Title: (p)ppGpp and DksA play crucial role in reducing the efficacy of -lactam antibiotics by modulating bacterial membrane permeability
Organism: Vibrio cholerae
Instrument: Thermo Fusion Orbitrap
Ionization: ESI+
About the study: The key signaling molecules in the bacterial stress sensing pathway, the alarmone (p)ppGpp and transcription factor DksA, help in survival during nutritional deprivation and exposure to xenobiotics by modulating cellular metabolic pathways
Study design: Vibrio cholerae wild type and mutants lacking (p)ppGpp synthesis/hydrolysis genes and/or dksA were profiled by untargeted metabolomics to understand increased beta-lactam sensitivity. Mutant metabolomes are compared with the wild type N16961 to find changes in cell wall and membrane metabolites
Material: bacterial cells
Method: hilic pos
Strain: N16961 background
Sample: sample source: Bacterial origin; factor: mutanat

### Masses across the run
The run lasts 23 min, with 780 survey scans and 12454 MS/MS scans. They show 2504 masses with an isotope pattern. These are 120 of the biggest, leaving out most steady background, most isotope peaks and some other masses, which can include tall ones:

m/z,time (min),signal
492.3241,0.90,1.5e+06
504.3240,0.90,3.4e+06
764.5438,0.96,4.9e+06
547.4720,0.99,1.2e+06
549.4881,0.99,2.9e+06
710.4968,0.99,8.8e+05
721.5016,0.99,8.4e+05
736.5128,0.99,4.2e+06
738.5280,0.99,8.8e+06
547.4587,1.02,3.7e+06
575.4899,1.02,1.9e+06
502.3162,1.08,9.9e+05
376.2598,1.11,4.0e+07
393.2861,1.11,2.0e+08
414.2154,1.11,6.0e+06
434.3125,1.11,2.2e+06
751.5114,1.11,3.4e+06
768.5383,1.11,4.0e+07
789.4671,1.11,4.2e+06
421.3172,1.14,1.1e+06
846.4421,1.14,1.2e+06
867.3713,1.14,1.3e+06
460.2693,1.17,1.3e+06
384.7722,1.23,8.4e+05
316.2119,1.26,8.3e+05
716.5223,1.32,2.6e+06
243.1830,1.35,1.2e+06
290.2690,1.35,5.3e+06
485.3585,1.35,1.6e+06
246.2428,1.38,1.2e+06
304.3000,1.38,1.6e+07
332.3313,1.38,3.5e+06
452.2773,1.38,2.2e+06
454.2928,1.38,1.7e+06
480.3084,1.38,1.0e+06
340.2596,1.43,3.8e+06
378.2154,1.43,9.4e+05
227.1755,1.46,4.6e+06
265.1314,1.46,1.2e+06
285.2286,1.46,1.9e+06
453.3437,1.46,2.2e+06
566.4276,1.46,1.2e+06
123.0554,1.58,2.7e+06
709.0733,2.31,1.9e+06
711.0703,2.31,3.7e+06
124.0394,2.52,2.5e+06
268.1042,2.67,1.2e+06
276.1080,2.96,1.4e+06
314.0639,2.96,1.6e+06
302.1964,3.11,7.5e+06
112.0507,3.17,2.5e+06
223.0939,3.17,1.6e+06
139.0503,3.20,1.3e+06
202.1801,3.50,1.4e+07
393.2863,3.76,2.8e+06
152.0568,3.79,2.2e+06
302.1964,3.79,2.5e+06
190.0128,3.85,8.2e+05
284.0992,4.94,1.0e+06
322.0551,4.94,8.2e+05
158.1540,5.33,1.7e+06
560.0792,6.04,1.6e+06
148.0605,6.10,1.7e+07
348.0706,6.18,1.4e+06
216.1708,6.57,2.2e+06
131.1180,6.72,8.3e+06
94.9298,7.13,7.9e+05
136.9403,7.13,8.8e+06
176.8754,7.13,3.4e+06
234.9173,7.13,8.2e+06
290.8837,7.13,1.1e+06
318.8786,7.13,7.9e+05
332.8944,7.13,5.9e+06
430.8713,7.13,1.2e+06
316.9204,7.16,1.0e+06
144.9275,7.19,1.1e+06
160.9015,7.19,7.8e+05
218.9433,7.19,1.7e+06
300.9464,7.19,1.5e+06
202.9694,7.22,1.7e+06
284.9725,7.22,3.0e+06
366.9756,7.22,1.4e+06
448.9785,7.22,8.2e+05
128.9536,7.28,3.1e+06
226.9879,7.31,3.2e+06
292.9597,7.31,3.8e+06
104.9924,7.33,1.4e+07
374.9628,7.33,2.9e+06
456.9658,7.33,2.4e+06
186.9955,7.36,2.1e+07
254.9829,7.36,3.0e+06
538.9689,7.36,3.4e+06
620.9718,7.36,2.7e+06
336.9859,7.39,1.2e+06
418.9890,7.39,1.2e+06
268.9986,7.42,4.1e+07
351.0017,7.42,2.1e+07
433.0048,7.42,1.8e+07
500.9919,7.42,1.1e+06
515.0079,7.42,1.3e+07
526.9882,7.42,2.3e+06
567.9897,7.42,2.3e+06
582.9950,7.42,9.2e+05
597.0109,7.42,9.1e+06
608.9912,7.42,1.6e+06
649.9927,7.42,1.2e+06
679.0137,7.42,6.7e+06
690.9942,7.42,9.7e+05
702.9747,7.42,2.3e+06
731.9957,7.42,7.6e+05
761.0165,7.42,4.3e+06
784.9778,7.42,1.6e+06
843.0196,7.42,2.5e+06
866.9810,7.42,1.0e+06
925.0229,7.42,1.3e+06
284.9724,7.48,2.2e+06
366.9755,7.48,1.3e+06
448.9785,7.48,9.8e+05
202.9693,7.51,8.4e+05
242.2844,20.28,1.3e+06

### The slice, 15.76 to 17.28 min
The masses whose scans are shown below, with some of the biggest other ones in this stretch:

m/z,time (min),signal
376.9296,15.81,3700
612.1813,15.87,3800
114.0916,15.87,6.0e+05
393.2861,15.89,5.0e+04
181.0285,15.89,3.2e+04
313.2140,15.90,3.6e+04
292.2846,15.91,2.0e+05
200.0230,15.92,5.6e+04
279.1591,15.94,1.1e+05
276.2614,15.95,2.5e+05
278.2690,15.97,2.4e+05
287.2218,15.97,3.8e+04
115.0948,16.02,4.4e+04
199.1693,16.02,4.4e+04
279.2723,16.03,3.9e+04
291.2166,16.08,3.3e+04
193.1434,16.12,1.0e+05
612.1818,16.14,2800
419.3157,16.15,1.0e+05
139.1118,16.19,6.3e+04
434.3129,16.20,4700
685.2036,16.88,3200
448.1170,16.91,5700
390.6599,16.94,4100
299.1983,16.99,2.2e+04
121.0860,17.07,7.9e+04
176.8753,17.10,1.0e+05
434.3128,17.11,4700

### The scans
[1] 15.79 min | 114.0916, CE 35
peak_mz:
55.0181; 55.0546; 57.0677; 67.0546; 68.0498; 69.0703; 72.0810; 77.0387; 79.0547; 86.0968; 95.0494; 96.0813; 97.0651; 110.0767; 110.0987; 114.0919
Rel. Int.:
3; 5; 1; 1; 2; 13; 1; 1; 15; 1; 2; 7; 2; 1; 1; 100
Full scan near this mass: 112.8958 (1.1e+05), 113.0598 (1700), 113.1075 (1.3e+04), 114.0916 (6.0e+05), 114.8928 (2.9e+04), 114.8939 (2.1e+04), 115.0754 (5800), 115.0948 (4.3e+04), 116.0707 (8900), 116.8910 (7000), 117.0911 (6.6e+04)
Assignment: Composition C6H12NO+; not identified further.
Assigned peaks:
- 55.0181 C3H3O+
- 55.0546 C4H7+
- 67.0546 C5H7+
- 68.0498 C4H6N+
- 69.0703 C5H9+
- 72.0810 C4H10N+
- 79.0547 C6H7+
- 86.0968 C5H12N+
- 96.0813 C6H10N+
- 97.0651 C6H9O+
- 114.0919 precursor

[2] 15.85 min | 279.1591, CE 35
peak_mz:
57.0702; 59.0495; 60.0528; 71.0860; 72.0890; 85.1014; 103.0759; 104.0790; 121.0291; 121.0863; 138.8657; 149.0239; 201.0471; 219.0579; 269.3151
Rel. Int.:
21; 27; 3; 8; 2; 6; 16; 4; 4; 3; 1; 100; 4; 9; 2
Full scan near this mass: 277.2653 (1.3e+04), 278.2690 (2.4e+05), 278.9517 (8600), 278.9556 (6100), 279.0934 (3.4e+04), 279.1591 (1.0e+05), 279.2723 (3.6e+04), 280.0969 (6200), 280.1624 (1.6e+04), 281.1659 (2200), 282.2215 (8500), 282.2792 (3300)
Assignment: C16H23O4+; most likely C16H22O4 as [M+H]+. No structure assigned. Likely class: Benzene and substituted derivatives.
Assigned peaks:
- 57.0702 C4H9+
- 59.0495 C3H7O+
- 71.0860 C5H11+
- 85.1014 C6H13+
- 103.0759 C5H11O2+
- 149.0239 C8H5O3+

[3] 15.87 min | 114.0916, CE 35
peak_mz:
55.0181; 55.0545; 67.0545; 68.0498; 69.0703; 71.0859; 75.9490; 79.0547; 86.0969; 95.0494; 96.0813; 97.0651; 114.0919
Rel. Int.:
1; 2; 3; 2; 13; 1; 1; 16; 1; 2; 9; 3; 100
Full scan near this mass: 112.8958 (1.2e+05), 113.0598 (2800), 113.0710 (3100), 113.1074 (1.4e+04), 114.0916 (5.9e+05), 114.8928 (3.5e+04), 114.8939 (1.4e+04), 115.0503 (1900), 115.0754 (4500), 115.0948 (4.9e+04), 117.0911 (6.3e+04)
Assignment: Composition C6H12NO+; not identified further.
Assigned peaks:
- 55.0181 C3H3O+
- 55.0545 C4H7+
- 67.0545 C5H7+
- 68.0498 C4H6N+
- 69.0703 C5H9+
- 71.0859 C5H11+
- 79.0547 C6H7+
- 86.0969 C5H12N+
- 96.0813 C6H10N+
- 97.0651 C6H9O+
- 114.0919 precursor

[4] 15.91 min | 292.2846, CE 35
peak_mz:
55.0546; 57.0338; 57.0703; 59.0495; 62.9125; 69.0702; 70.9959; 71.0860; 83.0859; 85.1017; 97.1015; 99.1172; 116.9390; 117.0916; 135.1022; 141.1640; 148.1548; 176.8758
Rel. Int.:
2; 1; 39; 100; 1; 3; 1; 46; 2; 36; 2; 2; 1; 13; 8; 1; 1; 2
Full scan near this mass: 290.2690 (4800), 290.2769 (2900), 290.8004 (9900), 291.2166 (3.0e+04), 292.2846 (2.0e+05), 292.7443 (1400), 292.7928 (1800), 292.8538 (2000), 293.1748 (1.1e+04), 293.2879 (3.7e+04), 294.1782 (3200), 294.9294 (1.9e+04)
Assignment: C16H38NO3+; most likely C16H34O3 as [M+NH4]+. No structure assigned.
Assigned peaks:
- 57.0703 C4H9+
- 59.0495 C3H7O+
- 71.0860 C5H11+
- 85.1017 C6H13+
- 117.0916 C6H13O2+
- 135.1022 C6H15O3+

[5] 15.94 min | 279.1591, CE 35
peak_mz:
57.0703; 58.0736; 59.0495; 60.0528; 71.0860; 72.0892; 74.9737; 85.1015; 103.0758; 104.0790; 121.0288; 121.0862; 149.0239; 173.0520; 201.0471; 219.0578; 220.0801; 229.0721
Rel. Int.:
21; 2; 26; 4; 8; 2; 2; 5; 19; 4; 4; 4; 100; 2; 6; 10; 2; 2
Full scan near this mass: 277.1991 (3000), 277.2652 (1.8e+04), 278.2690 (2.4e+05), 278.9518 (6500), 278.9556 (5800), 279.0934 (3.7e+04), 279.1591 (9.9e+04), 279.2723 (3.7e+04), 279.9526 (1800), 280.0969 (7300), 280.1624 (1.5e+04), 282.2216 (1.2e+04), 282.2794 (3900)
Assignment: Composition C16H23O4+; not identified further.
Assigned peaks:
- 57.0703 C4H9+
- 59.0495 C3H7O+
- 71.0860 C5H11+
- 85.1015 C6H13+
- 103.0758 C5H11O2+
- 121.0288 C7H5O2+
- 149.0239 C8H5O3+

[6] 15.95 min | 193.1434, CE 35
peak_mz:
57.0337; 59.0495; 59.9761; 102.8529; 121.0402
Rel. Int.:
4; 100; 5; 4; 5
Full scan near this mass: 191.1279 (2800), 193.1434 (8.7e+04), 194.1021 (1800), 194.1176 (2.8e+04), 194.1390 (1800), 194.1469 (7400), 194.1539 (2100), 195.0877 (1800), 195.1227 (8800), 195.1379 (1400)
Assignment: Composition C9H21O4+; not identified further.
Assigned peaks:
- 59.0495 C3H7O+
Structure candidates for C9H20O4 [M+H]+, most likely first:
- 2-[2-(2-hydroxypropoxy)propoxy]propan-1-ol, CC(O)COC(C)COC(C)CO (0.28)
- 3-[3-(3-hydroxypropoxy)propoxy]propan-1-ol, OCCCOCCCOCCCO (0.11)
- CC(CO)OCCCOCCCO (in silico) (0.04)
- other (0.57)

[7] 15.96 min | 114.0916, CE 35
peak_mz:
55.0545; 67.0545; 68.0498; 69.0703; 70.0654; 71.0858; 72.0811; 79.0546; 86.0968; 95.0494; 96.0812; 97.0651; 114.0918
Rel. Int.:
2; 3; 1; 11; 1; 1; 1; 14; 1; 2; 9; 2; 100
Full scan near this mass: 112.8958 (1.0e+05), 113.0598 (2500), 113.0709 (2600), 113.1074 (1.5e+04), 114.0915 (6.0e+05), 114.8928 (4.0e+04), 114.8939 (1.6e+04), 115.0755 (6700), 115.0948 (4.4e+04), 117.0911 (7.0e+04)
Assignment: Composition C6H12NO+; not identified further.
Assigned peaks:
- 55.0545 C4H7+
- 67.0545 C5H7+
- 68.0498 C4H6N+
- 69.0703 C5H9+
- 70.0654 C4H8N+
- 71.0858 C5H11+
- 72.0811 C4H10N+
- 79.0546 C6H7+
- 86.0968 C5H12N+
- 96.0812 C6H10N+
- 97.0651 C6H9O+
- 114.0918 precursor

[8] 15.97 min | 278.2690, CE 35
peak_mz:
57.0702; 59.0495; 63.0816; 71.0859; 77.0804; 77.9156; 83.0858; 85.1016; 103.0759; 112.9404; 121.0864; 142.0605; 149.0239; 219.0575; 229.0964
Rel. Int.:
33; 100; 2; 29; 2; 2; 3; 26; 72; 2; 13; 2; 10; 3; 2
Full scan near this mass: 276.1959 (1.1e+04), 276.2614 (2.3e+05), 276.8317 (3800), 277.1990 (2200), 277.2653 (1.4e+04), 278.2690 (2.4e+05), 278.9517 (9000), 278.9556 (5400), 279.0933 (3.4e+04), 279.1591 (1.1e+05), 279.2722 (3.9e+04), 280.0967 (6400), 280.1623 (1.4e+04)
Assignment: [M+NH4]+ of C15H32O3; a weak lead is 1-[2-(2-methoxyethoxy)ethoxy]decane, CCCCCCCCCCOCCOCCOC or something close to it.
Assigned peaks:
- 57.0702 C4H9+
- 59.0495 C3H7O+
- 71.0859 C5H11+
- 85.1016 C6H13+
- 103.0759 C5H11O2+
- 121.0864 C5H13O3+

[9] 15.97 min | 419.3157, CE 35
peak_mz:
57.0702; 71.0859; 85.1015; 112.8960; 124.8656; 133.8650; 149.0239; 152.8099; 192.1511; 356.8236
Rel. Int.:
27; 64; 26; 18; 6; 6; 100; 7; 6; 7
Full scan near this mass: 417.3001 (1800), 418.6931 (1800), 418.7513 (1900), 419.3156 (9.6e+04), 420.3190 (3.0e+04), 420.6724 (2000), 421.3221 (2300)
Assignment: Formula candidates: C26H43O4+, score 0.79. Top candidate: [M+H]+ of C26H42O4. If C26H43O4+: assigned ions: 149.0239 C8H5O3+, 85.1015 C6H13+, 71.0859 C5H11+, 57.0702 C4H9+. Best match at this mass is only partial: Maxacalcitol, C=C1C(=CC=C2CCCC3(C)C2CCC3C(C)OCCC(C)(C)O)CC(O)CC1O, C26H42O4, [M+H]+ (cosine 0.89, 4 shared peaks).

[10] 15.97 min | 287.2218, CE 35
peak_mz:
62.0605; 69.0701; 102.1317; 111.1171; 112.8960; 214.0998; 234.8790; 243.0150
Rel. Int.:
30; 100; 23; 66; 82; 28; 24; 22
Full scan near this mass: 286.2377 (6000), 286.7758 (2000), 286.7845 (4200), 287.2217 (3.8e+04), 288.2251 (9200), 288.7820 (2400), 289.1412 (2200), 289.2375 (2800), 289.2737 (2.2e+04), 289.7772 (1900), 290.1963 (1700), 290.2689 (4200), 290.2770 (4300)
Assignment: [M+H]+ of C16H30O4; probably 2,2,4-Trimethyl-1,3-pentadienol diisobutyrate, CC(C)C(=O)OCC(C)(C)C(OC(=O)C(C)C)C(C)C or a near isomer. Much of the strong signal is not assigned to this ion.

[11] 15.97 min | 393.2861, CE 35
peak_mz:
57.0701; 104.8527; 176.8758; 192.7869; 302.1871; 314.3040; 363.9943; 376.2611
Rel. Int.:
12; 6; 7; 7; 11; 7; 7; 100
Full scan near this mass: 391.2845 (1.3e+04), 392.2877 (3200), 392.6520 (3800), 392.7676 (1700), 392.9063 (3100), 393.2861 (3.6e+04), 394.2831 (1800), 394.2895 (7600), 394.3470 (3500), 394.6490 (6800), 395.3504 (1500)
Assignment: Best ion formula, uncertain: C21H37N4O3+. This scan alone may not settle the call.
Assigned peaks:
- 57.0701 C4H9+
- 376.2611 C21H34N3O3+

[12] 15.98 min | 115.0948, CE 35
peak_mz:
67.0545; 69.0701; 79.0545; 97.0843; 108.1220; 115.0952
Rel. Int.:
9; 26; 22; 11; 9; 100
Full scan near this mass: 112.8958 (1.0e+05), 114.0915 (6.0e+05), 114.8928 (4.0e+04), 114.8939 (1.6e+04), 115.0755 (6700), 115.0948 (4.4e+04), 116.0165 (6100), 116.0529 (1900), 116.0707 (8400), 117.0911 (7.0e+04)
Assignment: Composition C6H12NO+; not identified further. What was isolated is the M+1 isotope of that ion. The spectrum may be mixed.

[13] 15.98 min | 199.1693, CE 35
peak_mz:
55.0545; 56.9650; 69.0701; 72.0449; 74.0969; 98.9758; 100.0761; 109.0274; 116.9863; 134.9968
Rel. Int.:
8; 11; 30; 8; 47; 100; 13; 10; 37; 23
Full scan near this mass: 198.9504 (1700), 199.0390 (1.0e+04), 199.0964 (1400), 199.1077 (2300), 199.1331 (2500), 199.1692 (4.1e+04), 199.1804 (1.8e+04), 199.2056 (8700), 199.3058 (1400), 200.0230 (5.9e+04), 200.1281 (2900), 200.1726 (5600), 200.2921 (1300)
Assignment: Best ion formula, uncertain: C12H23O2+. Much of the strong signal is not assigned to this ion. The spectrum may be mixed.

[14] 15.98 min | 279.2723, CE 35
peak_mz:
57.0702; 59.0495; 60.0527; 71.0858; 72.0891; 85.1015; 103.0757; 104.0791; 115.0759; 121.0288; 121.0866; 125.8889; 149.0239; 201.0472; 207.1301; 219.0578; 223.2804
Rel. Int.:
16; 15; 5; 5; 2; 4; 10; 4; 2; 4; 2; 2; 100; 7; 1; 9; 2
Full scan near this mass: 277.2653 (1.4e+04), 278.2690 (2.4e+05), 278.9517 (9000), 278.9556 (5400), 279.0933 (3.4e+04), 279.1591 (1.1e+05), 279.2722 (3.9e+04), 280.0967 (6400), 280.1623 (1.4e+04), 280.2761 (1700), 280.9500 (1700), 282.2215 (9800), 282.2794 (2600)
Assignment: Composition C15H36NO3+; not identified further. What was isolated is the M+1 isotope of that ion. The spectrum may be mixed.

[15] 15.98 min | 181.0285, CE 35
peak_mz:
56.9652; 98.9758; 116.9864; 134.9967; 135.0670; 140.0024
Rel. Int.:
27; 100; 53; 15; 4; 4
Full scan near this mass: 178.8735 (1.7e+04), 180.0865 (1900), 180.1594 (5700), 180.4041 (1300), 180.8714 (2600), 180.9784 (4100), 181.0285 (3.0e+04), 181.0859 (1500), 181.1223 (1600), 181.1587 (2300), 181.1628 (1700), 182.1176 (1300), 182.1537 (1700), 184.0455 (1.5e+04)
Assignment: Reads as inorganic or metal-containing ion.

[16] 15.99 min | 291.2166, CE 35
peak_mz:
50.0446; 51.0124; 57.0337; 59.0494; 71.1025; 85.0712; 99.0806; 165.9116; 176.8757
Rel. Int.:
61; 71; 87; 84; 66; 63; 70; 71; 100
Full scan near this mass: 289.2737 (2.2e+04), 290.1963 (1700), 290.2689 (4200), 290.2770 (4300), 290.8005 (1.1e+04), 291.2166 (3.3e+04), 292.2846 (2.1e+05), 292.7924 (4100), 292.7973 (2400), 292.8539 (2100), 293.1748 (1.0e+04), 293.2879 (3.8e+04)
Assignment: Best ion formula, uncertain: C15H31O5+. Much of the strong signal is not assigned to this ion.

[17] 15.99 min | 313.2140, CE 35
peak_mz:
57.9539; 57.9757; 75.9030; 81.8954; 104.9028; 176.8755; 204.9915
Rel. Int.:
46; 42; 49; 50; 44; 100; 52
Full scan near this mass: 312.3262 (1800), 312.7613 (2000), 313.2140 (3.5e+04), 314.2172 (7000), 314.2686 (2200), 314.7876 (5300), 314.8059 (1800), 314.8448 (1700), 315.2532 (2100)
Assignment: Composition C16H34KO3+; not identified further. This ion alone may not settle the call. Much of the strong signal is not assigned to this ion.

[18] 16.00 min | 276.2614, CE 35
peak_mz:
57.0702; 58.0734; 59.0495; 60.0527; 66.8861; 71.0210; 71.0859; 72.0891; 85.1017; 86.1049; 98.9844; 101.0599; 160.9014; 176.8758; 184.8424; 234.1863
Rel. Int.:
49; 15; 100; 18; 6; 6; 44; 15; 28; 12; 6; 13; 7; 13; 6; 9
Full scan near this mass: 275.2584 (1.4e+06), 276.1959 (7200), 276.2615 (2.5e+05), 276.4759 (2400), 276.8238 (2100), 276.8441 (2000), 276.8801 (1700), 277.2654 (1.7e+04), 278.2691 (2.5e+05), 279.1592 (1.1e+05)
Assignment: C16H35O3+; most likely C16H34O3 as [M+H]+. No structure assigned. What was isolated is the M+1 isotope of that ion.

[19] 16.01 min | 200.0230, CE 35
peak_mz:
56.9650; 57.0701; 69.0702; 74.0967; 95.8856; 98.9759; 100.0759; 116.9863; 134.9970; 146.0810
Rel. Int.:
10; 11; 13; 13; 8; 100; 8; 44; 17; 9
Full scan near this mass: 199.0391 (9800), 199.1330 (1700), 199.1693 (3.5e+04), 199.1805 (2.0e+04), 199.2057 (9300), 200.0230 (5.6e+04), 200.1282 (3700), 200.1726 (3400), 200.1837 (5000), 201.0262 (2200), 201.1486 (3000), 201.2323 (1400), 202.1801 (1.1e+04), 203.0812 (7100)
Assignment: Reads as inorganic or metal-containing ion.

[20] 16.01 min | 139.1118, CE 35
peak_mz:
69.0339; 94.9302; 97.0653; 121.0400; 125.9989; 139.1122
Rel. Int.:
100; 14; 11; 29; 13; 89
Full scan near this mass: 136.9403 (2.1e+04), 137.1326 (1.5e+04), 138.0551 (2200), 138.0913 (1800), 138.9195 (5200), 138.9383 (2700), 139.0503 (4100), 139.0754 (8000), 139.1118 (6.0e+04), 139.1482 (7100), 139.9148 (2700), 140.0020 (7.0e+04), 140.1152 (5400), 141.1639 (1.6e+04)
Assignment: [M+H]+ of C9H14O; a weak lead is Isophorone, CC1=CC(=O)CC(C)(C)C1 or something close to it.
Assigned peaks:
- 69.0339 C4H5O+
- 97.0653 C6H9O+
- 139.1122 precursor
Structure candidates for C9H14O [M+H]+, most likely first:
- Isophorone, CC1=CC(=O)CC(C)(C)C1 (0.49)
- other (0.51)

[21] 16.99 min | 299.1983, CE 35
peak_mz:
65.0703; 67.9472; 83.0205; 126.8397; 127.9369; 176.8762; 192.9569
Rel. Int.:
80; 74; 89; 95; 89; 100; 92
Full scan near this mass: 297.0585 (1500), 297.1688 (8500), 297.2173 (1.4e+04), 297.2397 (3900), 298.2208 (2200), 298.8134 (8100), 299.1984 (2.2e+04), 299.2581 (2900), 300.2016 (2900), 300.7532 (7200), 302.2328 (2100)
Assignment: Composition C15H32KO3+; not identified further. This ion alone may not settle the call. Much of the strong signal is not assigned to this ion.

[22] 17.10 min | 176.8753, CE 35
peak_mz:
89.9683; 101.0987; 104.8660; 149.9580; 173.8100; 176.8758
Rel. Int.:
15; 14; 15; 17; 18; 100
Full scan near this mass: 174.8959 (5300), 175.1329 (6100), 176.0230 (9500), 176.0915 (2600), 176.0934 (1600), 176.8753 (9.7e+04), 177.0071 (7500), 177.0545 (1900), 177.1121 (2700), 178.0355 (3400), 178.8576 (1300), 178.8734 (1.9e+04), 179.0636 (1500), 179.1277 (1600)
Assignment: Reads as inorganic or metal-containing ion.

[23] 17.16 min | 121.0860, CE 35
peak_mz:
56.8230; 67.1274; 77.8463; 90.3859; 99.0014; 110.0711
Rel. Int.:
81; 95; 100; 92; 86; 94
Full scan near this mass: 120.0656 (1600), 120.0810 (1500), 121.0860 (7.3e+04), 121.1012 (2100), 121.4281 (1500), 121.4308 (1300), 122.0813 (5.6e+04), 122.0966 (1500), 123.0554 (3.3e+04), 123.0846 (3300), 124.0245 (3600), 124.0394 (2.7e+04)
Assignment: Composition C5H13O3+; not identified further. This scan alone may not settle the call. Much of the strong signal is not assigned to this ion.

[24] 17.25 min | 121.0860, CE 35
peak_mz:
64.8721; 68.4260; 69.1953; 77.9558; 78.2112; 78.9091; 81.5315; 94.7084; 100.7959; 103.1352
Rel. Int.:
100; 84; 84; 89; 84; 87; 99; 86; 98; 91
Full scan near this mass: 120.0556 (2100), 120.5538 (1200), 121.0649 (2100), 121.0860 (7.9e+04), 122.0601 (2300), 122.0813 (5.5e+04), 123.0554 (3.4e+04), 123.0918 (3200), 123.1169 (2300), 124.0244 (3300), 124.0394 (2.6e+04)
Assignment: C5H13O3+; most likely C5H12O3 as [M+H]+. No structure assigned. Much of the strong signal is not assigned to this ion.

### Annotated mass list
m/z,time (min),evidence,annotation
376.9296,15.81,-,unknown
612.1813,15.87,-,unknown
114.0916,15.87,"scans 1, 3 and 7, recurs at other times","C6H12NO+ (perhaps background, or a peak's tail)"
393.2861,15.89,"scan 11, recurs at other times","tentatively C21H37N4O3+ (perhaps background, or a peak's tail)"
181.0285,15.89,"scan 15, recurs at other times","probably an inorganic or metal-containing ion (perhaps background, or a peak's tail)"
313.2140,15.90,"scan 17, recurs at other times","probably C16H34KO3+ (the spectrum may be mixed) (perhaps background, or a peak's tail)"
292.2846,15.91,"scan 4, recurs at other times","probably C16H34O3 [M+NH4]+ (perhaps background, or a peak's tail)"
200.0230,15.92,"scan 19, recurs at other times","probably an inorganic or metal-containing ion (perhaps background, or a peak's tail)"
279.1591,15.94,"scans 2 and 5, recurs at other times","probably C16H22O4 [M+H]+ (perhaps background, or a peak's tail)"
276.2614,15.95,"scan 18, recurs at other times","perhaps an isotope peak of C16H35O3+ (perhaps background, or a peak's tail)"
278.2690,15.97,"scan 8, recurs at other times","tentatively 1-[2-(2-methoxyethoxy)ethoxy]decane or an isomer, C15H32O3 [M+NH4]+, usually a lab contaminant (perhaps background, or a peak's tail)"
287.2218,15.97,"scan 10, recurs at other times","likely 2,2,4-Trimethyl-1,3-pentadienol diisobutyrate or an isomer, C16H30O4 [M+H]+ (the spectrum may be mixed), usually a lab contaminant (perhaps background, or a peak's tail)"
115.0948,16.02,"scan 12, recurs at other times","perhaps an isotope peak of C6H12NO+ (perhaps background, or a peak's tail)"
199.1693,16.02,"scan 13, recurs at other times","tentatively C12H23O2+ (the spectrum may be mixed) (perhaps background, or a peak's tail)"
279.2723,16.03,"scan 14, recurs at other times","perhaps an isotope peak of C15H36NO3+ (perhaps background, or a peak's tail)"
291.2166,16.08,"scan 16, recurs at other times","tentatively C15H31O5+ (the spectrum may be mixed) (perhaps background, or a peak's tail)"
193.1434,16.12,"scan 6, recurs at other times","C9H21O4+ (perhaps background, or a peak's tail)"
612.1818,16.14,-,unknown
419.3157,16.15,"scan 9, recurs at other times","unknown (perhaps background, or a peak's tail)"
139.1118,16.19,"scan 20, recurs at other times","tentatively Isophorone or an isomer, C9H14O [M+H]+ (perhaps background, or a peak's tail)"
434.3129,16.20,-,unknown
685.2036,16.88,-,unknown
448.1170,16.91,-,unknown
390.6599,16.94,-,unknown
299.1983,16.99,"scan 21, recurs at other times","probably C15H32KO3+ (the spectrum may be mixed) (perhaps background, or a peak's tail)"
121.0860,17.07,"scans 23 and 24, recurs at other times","probably C5H12O3 [M+H]+ (the spectrum may be mixed) (perhaps background, or a peak's tail)"
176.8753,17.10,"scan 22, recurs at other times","probably an inorganic or metal-containing ion (perhaps background, or a peak's tail)"
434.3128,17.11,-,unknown